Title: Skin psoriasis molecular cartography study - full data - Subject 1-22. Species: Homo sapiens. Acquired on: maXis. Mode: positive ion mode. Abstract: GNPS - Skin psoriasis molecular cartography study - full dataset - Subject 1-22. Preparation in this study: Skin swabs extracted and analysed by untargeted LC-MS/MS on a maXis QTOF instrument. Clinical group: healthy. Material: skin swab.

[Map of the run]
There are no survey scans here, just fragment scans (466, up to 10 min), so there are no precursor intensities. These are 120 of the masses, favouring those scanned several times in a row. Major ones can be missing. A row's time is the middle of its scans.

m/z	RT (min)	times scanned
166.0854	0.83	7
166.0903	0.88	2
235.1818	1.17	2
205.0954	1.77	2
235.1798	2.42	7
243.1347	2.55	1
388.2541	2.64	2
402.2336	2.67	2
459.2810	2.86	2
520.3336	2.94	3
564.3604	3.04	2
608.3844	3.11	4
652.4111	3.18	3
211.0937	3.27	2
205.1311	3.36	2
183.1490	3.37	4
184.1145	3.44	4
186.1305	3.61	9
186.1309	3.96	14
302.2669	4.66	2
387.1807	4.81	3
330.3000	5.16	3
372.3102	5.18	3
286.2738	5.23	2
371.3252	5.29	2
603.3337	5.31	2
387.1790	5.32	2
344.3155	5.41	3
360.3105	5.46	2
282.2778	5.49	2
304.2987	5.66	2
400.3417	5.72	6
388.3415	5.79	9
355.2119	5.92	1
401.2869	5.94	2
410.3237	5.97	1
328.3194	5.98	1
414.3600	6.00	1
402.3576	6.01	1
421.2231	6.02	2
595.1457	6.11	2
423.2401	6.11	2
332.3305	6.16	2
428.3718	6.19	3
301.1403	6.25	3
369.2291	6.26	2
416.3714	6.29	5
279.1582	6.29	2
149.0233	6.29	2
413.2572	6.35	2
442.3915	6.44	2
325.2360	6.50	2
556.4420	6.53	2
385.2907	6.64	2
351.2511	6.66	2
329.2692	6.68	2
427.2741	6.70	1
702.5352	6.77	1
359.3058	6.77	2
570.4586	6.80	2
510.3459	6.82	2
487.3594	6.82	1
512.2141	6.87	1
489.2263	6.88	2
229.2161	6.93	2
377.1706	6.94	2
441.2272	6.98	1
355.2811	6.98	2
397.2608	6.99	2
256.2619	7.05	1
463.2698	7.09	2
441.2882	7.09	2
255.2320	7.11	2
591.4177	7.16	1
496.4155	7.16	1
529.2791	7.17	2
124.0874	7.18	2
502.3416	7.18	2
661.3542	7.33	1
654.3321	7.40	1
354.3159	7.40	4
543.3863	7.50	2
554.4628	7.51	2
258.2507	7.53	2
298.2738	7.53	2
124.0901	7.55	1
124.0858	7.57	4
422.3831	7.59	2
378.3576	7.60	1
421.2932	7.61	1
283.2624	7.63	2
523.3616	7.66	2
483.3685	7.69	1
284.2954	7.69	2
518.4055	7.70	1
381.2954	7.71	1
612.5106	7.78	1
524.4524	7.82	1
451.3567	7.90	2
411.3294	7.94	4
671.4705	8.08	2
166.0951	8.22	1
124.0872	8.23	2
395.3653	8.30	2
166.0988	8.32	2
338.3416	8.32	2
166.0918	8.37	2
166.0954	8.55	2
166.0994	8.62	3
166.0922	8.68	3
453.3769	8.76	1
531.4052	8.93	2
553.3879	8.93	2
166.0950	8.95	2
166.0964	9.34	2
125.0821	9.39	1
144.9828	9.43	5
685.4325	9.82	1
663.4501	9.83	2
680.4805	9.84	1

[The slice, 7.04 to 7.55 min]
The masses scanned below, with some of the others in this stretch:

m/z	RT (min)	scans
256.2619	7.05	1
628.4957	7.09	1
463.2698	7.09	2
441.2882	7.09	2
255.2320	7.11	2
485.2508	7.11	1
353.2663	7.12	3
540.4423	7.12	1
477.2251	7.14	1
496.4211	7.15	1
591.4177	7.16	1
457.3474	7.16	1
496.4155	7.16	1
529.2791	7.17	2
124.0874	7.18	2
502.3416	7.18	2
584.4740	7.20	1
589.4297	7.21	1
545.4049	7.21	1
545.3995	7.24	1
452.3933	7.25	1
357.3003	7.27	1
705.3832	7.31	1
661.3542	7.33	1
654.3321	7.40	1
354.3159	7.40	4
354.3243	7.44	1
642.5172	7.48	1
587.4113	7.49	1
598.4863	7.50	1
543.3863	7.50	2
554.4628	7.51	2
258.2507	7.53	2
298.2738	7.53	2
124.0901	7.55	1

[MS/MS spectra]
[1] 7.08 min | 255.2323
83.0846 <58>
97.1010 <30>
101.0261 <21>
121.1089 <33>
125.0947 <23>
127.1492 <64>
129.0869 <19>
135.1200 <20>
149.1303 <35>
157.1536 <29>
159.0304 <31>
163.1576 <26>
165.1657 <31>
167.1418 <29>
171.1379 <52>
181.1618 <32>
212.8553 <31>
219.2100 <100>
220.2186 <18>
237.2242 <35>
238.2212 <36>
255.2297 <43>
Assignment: Ion C16H31O2+, likely [M+H]+ of C16H30O2; structure open.

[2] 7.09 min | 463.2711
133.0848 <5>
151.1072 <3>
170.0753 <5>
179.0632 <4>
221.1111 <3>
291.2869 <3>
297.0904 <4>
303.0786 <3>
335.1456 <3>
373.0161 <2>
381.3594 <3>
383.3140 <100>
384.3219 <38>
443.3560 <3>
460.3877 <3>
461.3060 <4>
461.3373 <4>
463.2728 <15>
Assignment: Tentatively 2-[2-(2-pentadecoxyethoxy)ethoxy]ethyl hydrogen sulfate, CCCCCCCCCCCCCCCOCCOCCOCCOS(=O)(=O)O or a related isomer (C21H44O7S, [M+Na]+).
Annotated peaks:
  133.0848: C6H13O3+
  383.3140: C21H44NaO4+ (loss of SO3)
  463.2728: C21H44NaO7S+ precursor

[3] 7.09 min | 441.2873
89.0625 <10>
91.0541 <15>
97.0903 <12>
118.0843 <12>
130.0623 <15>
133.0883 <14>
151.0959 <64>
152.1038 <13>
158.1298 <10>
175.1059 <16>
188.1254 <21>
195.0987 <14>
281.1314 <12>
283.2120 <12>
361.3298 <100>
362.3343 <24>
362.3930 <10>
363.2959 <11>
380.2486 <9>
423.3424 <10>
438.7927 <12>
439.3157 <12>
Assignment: Appears at about the same time as scan 2, and the two masses fit one molecule, C21H44O7S, as [M+Na]+ there and [M+H]+ here. That would make the ion C21H45O7S+.
Structure candidates for C21H44O7S [M+H]+, most likely first:
  2-[2-(2-pentadecoxyethoxy)ethoxy]ethyl hydrogen sulfate, CCCCCCCCCCCCCCCOCCOCCOCCOS(=O)(=O)O 48%
  something else 52%
Annotated peaks:
  91.0541: C7H7+
  151.0959: C6H15O4+
  361.3298: C21H45O4+ (loss of SO3)

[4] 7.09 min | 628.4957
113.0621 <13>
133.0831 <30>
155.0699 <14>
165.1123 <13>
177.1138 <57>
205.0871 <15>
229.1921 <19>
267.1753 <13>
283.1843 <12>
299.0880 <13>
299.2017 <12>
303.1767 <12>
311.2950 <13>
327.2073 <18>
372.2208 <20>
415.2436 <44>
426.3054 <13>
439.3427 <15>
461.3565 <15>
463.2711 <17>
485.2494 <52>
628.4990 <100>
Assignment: Ion formula probably C32H70NO10+. This scan alone may not settle the call.

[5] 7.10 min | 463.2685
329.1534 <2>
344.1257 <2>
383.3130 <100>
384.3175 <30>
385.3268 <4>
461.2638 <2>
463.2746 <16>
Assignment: Tentatively 2-[2-(2-pentadecoxyethoxy)ethoxy]ethyl hydrogen sulfate, CCCCCCCCCCCCCCCOCCOCCOCCOS(=O)(=O)O or a related isomer (C21H44O7S, [M+Na]+).
Annotated peaks:
  383.3130: C21H44NaO4+ (loss of SO3)
  463.2746: C21H44NaO7S+ precursor

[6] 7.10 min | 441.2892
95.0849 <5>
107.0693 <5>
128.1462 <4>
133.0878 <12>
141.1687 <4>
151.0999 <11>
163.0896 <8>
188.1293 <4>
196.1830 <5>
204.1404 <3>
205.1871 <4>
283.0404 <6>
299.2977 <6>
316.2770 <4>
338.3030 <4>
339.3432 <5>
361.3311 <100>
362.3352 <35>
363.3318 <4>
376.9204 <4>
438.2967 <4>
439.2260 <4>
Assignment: Elutes with scan 2, and together they fit one molecule, C21H44O7S, as [M+Na]+ there and [M+H]+ here. The ion is then C21H45O7S+.
Structure candidates for C21H44O7S [M+H]+, most likely first:
  2-[2-(2-pentadecoxyethoxy)ethoxy]ethyl hydrogen sulfate, CCCCCCCCCCCCCCCOCCOCCOCCOS(=O)(=O)O 30%
  something else 70%
Annotated peaks:
  95.0849: C7H11+
  107.0693: C4H11O3+
  361.3311: C21H45O4+ (loss of SO3)

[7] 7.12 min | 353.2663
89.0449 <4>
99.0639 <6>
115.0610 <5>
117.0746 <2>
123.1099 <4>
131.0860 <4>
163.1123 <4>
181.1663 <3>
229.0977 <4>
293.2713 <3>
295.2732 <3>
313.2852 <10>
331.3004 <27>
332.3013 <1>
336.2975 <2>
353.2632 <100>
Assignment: Ion formula probably C19H38NaO4+. This ion alone may not settle the call.

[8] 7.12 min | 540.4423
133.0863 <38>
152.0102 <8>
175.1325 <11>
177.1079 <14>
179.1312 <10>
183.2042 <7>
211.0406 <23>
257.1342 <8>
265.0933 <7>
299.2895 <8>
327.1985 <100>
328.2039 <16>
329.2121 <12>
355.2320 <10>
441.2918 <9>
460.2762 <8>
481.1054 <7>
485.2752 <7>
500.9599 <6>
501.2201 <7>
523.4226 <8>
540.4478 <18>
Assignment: Ion formula probably C35H58NO3+.

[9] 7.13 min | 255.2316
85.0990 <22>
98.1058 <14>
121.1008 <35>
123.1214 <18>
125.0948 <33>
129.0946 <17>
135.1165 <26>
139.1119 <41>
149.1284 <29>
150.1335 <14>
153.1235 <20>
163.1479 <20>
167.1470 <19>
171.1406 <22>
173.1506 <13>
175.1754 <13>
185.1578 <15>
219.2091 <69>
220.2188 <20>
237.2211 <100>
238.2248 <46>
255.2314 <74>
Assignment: Ion formula C16H31O2+; adduct and structure open.

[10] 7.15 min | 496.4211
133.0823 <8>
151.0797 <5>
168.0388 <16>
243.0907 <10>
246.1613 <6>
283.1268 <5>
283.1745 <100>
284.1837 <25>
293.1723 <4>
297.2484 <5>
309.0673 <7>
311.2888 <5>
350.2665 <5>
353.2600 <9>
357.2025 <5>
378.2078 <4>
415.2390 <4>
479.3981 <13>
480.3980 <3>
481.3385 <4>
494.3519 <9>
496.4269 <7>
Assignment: Tentatively 3,6,9,12,15,18-Hexaoxadotriacontan-1-ol, CCCCCCCCCCCCCCOCCOCCOCCOCCOCCOCCO or a related isomer (C26H54O7, [M+NH4]+).
Annotated peaks:
  283.1745: C12H27O7+

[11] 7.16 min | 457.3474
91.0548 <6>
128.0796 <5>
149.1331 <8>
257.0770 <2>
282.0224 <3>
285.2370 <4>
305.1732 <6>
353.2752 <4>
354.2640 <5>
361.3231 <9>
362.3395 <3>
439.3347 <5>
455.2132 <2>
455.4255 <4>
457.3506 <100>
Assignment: Precursor loses H2O to 439.3347. Small ions: 149.1331 C11H17+, 91.0548 C7H7+. Possible markers: 91.0548 (benzyl or tropylium).

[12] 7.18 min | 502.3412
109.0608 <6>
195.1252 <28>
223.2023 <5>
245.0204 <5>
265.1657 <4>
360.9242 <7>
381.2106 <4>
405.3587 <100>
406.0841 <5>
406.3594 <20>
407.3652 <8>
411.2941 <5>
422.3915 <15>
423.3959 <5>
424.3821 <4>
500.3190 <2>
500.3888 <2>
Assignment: Ion formula probably C23H52NO8S+.
Annotated peaks:
  195.1252: C11H17NO2+•
  405.3587: C23H49O5+ (loss of H3NO3S)
  411.2941: C20H43O8+ (loss of C3H9NS)

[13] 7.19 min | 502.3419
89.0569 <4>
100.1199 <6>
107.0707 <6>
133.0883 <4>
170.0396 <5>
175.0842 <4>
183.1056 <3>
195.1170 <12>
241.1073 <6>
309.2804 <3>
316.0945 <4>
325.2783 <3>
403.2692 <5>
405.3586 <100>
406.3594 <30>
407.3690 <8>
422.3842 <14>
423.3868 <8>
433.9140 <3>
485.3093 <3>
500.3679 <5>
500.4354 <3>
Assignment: Tentatively CCCCCCCCCCCCCCCOCCOCCOCCOCCOS(=O)(=O)O or a related isomer (C23H48O8S, [M+NH4]+).
Annotated peaks:
  107.0707: C4H11O3+
  195.1170: C15H15+
  241.1073: C12H17O5+
  405.3586: C23H49O5+ (loss of H3NO3S)

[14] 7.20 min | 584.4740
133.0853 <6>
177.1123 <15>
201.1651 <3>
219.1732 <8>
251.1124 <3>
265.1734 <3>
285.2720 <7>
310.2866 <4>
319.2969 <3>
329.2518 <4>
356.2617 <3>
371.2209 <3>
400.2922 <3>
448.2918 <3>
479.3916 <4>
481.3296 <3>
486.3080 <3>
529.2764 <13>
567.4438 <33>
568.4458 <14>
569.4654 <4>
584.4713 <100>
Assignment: Ion formula probably C30H66NO9+. This scan alone may not settle the call.
Annotated peaks:
  133.0853: C6H13O3+
  177.1123: C8H17O4+
  201.1651: C15H21+
  219.1732: C15H23O+
  251.1124: C10H19O7+
  319.2969: C22H39O+
  479.3916: C26H55O7+
  567.4438: C30H63O9+ (loss of NH3)
  584.4713: C30H66NO9+ precursor

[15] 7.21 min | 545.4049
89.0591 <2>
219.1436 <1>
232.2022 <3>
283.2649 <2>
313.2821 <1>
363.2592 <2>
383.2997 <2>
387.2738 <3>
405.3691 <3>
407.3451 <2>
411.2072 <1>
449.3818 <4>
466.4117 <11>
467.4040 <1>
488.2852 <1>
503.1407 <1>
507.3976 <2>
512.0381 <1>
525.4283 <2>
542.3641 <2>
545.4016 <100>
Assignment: Ion formula probably C28H58NaO8+. This ion alone may not settle the call.

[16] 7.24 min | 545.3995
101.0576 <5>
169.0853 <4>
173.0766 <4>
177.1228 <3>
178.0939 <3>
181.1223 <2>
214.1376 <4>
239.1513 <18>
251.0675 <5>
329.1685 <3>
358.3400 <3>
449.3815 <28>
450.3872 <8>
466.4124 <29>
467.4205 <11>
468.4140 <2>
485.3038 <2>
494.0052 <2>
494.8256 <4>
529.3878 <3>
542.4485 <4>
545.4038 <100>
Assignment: Ion formula probably C28H58NaO8+. This ion alone may not settle the call.

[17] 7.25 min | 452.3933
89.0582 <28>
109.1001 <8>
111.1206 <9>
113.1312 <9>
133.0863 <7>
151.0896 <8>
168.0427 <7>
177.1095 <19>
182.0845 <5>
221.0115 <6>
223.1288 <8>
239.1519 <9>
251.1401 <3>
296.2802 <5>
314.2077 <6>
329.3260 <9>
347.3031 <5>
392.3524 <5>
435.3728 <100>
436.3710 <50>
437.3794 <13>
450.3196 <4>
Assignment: Ion formula C24H54NO6+; adduct and structure open. This scan alone may not settle the call.

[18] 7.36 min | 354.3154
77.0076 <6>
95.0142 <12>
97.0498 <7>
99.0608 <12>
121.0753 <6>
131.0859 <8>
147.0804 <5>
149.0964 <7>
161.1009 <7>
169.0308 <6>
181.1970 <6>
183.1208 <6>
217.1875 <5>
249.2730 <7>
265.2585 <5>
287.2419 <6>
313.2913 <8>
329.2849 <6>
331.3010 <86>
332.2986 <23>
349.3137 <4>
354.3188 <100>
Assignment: Small ions: 131.0859 C10H11+, 97.0498 C3H5N4+.

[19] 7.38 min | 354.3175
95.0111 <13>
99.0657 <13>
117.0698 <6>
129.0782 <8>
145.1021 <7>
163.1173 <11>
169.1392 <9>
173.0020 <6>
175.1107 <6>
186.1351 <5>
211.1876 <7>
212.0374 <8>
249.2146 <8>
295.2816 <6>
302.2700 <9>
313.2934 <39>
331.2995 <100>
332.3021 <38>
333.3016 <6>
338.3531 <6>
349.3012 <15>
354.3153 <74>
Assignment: Small ions: 145.1021 C11H13+, 117.0698 C9H9+, 99.0657 C3H7N4+.

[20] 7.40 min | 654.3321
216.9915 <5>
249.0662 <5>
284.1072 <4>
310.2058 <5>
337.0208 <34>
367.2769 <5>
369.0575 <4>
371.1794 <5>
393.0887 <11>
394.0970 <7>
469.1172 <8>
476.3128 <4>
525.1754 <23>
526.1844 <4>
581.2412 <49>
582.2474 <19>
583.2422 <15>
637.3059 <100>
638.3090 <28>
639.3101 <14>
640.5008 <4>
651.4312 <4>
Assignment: Ion formula probably C33H54NO8P2+. The call may need more than this one scan.
Structure candidates for C33H50O8P2 [M+NH4]+, most likely first:
  CC(C)(C)c1ccc(OP2(=O)OCC3(CO2)COP(=O)(Oc2ccc(C(C)(C)C)cc2C(C)(C)C)OC3)c(C(C)(C)C)c1 34%
  something else 66%
Annotated peaks:
  371.1794: C22H28O3P+
  394.0970: C18H22NO5P2+
  469.1172: C21H27O8P2+
  581.2412: C29H43O8P2+ (loss of C4H11N)
  583.2422: C28H43NO8P2+•
  637.3059: C33H51O8P2+ (loss of NH3)

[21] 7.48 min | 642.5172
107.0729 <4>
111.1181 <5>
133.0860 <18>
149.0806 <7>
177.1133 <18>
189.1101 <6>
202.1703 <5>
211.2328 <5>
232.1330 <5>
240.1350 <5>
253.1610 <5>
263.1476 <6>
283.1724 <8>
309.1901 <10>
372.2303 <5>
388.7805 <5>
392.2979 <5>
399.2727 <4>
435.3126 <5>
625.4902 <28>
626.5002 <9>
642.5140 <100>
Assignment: Ion C33H72NO10+, likely [M+NH4]+ of C33H68O10; structure open. This scan alone may not settle the call.
Annotated peaks:
  133.0860: C6H13O3+
  149.0806: C6H13O4+
  177.1133: C8H17O4+
  202.1703: C15H22+•
  232.1330: C14H18NO2+
  240.1350: C13H20O4+•
  263.1476: C12H23O6+
  309.1901: C14H29O7+
  625.4902: C33H69O10+ (loss of NH3)
  642.5140: C33H72NO10+ precursor

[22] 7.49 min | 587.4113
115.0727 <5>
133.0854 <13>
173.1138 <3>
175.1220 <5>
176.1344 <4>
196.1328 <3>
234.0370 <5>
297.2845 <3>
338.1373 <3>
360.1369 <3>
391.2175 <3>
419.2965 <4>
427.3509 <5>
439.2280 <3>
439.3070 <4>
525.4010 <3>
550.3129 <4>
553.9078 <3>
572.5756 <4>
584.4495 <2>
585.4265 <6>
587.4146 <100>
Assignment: Ion formula probably C30H60NaO9+. This ion alone may not settle the call.

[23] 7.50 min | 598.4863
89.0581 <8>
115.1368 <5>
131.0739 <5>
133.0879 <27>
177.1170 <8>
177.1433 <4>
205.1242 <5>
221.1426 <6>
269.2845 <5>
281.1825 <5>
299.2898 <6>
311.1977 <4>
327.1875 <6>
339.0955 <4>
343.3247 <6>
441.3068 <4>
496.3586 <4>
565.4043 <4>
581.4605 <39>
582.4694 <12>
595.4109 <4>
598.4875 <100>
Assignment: Ion formula probably C31H68NO9+. This scan alone may not settle the call.
Annotated peaks:
  221.1426: C13H19NO2+•
  269.2845: C18H37O+
  441.3068: C21H45O9+
  581.4605: C31H65O9+ (loss of NH3)
  598.4875: C31H68NO9+ precursor

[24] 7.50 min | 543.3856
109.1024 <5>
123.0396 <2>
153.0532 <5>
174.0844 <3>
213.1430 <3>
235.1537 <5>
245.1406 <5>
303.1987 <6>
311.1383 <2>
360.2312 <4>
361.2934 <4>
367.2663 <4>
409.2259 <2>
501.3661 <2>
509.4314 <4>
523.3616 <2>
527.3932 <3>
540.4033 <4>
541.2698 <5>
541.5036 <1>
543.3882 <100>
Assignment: Ion formula C28H56NaO8+; adduct and structure open. This ion alone may not settle the call.

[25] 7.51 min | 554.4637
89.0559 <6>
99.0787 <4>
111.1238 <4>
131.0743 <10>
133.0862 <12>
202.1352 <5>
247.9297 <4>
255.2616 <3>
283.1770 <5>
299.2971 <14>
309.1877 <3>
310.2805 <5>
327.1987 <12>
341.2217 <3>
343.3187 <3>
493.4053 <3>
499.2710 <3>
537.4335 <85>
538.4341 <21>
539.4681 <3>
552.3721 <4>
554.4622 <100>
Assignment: Ion formula probably C29H64NO8+. This ion alone may not settle the call.
Annotated peaks:
  327.1987: C14H31O8+
  537.4335: C29H61O8+ (loss of NH3)
  554.4622: C29H64NO8+ precursor

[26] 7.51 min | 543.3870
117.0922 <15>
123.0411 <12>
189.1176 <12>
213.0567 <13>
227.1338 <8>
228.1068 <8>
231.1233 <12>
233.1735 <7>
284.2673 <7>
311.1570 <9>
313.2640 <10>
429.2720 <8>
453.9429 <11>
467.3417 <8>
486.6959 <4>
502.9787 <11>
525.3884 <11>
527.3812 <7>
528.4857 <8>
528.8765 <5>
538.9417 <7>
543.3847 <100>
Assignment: Ion formula C28H56NaO8+; adduct and structure open. This ion alone may not settle the call.

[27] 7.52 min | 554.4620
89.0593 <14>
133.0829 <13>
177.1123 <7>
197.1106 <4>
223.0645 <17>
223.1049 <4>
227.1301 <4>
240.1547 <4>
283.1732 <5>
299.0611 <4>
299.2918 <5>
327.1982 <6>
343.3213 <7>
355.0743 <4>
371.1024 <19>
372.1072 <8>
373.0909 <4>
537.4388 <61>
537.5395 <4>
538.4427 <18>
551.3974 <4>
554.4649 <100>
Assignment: Ion formula probably C29H64NO8+. This ion alone may not settle the call.

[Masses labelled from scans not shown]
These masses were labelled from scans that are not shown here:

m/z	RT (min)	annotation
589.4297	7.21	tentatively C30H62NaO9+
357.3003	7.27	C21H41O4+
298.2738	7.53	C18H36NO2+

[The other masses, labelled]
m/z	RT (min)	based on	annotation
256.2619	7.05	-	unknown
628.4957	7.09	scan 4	tentatively C32H70NO10+
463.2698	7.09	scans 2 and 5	tentatively 2-[2-(2-pentadecoxyethoxy)ethoxy]ethyl hydrogen sulfate or an isomer, C21H44O7S [M+Na]+, usually a lab contaminant
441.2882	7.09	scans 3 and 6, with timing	probably [M+H]+ of the molecule that gives 463.2698 (C21H44O7S), usually a lab contaminant
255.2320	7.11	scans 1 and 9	probably C16H30O2 [M+H]+
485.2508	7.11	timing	probably [M+2Na-H]+ of the molecule that gives 463.2698 (C21H44O7S), usually a lab contaminant
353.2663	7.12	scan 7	tentatively C19H38NaO4+
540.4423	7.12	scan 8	tentatively C35H58NO3+
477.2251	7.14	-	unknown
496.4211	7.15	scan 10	tentatively 3,6,9,12,15,18-Hexaoxadotriacontan-1-ol or an isomer, C26H54O7 [M+NH4]+, usually a lab contaminant
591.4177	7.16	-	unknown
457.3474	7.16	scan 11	unknown
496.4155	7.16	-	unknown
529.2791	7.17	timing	probably [M+2Na-H]+ of the molecule that gives 502.3416 (tentatively CCCCCCCCCCCCCCCOCCOCCOCCOCCOS(=O)(=O)O or an isomer), usually a lab contaminant
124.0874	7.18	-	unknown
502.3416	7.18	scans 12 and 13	tentatively CCCCCCCCCCCCCCCOCCOCCOCCOCCOS(=O)(=O)O or an isomer, C23H48O8S [M+NH4]+, usually a lab contaminant
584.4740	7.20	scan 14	tentatively C30H66NO9+
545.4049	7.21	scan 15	tentatively C28H58NaO8+
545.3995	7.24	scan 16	tentatively C28H58NaO8+
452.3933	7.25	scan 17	probably C24H54NO6+
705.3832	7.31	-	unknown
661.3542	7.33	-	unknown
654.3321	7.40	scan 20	tentatively C33H54NO8P2+
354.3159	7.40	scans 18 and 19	unknown
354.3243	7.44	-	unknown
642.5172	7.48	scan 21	probably C33H68O10 [M+NH4]+
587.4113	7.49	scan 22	tentatively C30H60NaO9+
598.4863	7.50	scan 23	tentatively C31H68NO9+
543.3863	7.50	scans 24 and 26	probably C28H56NaO8+
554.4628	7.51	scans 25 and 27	tentatively C29H64NO8+
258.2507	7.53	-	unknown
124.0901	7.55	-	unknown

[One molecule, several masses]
- At 7.09 min, 3 masses probably come from one molecule, tentatively 2-[2-(2-pentadecoxyethoxy)ethoxy]ethyl hydrogen sulfate or an isomer (C21H44O7S), usually a lab contaminant: 463.2698 [M+Na]+, 441.2882 [M+H]+ and 485.2508 [M+2Na-H]+.
- At 7.18 min, 2 masses probably come from one molecule, tentatively CCCCCCCCCCCCCCCOCCOCCOCCOCCOS(=O)(=O)O or an isomer (C23H48O8S), usually a lab contaminant: 502.3416 [M+NH4]+ and 529.2791 [M+2Na-H]+.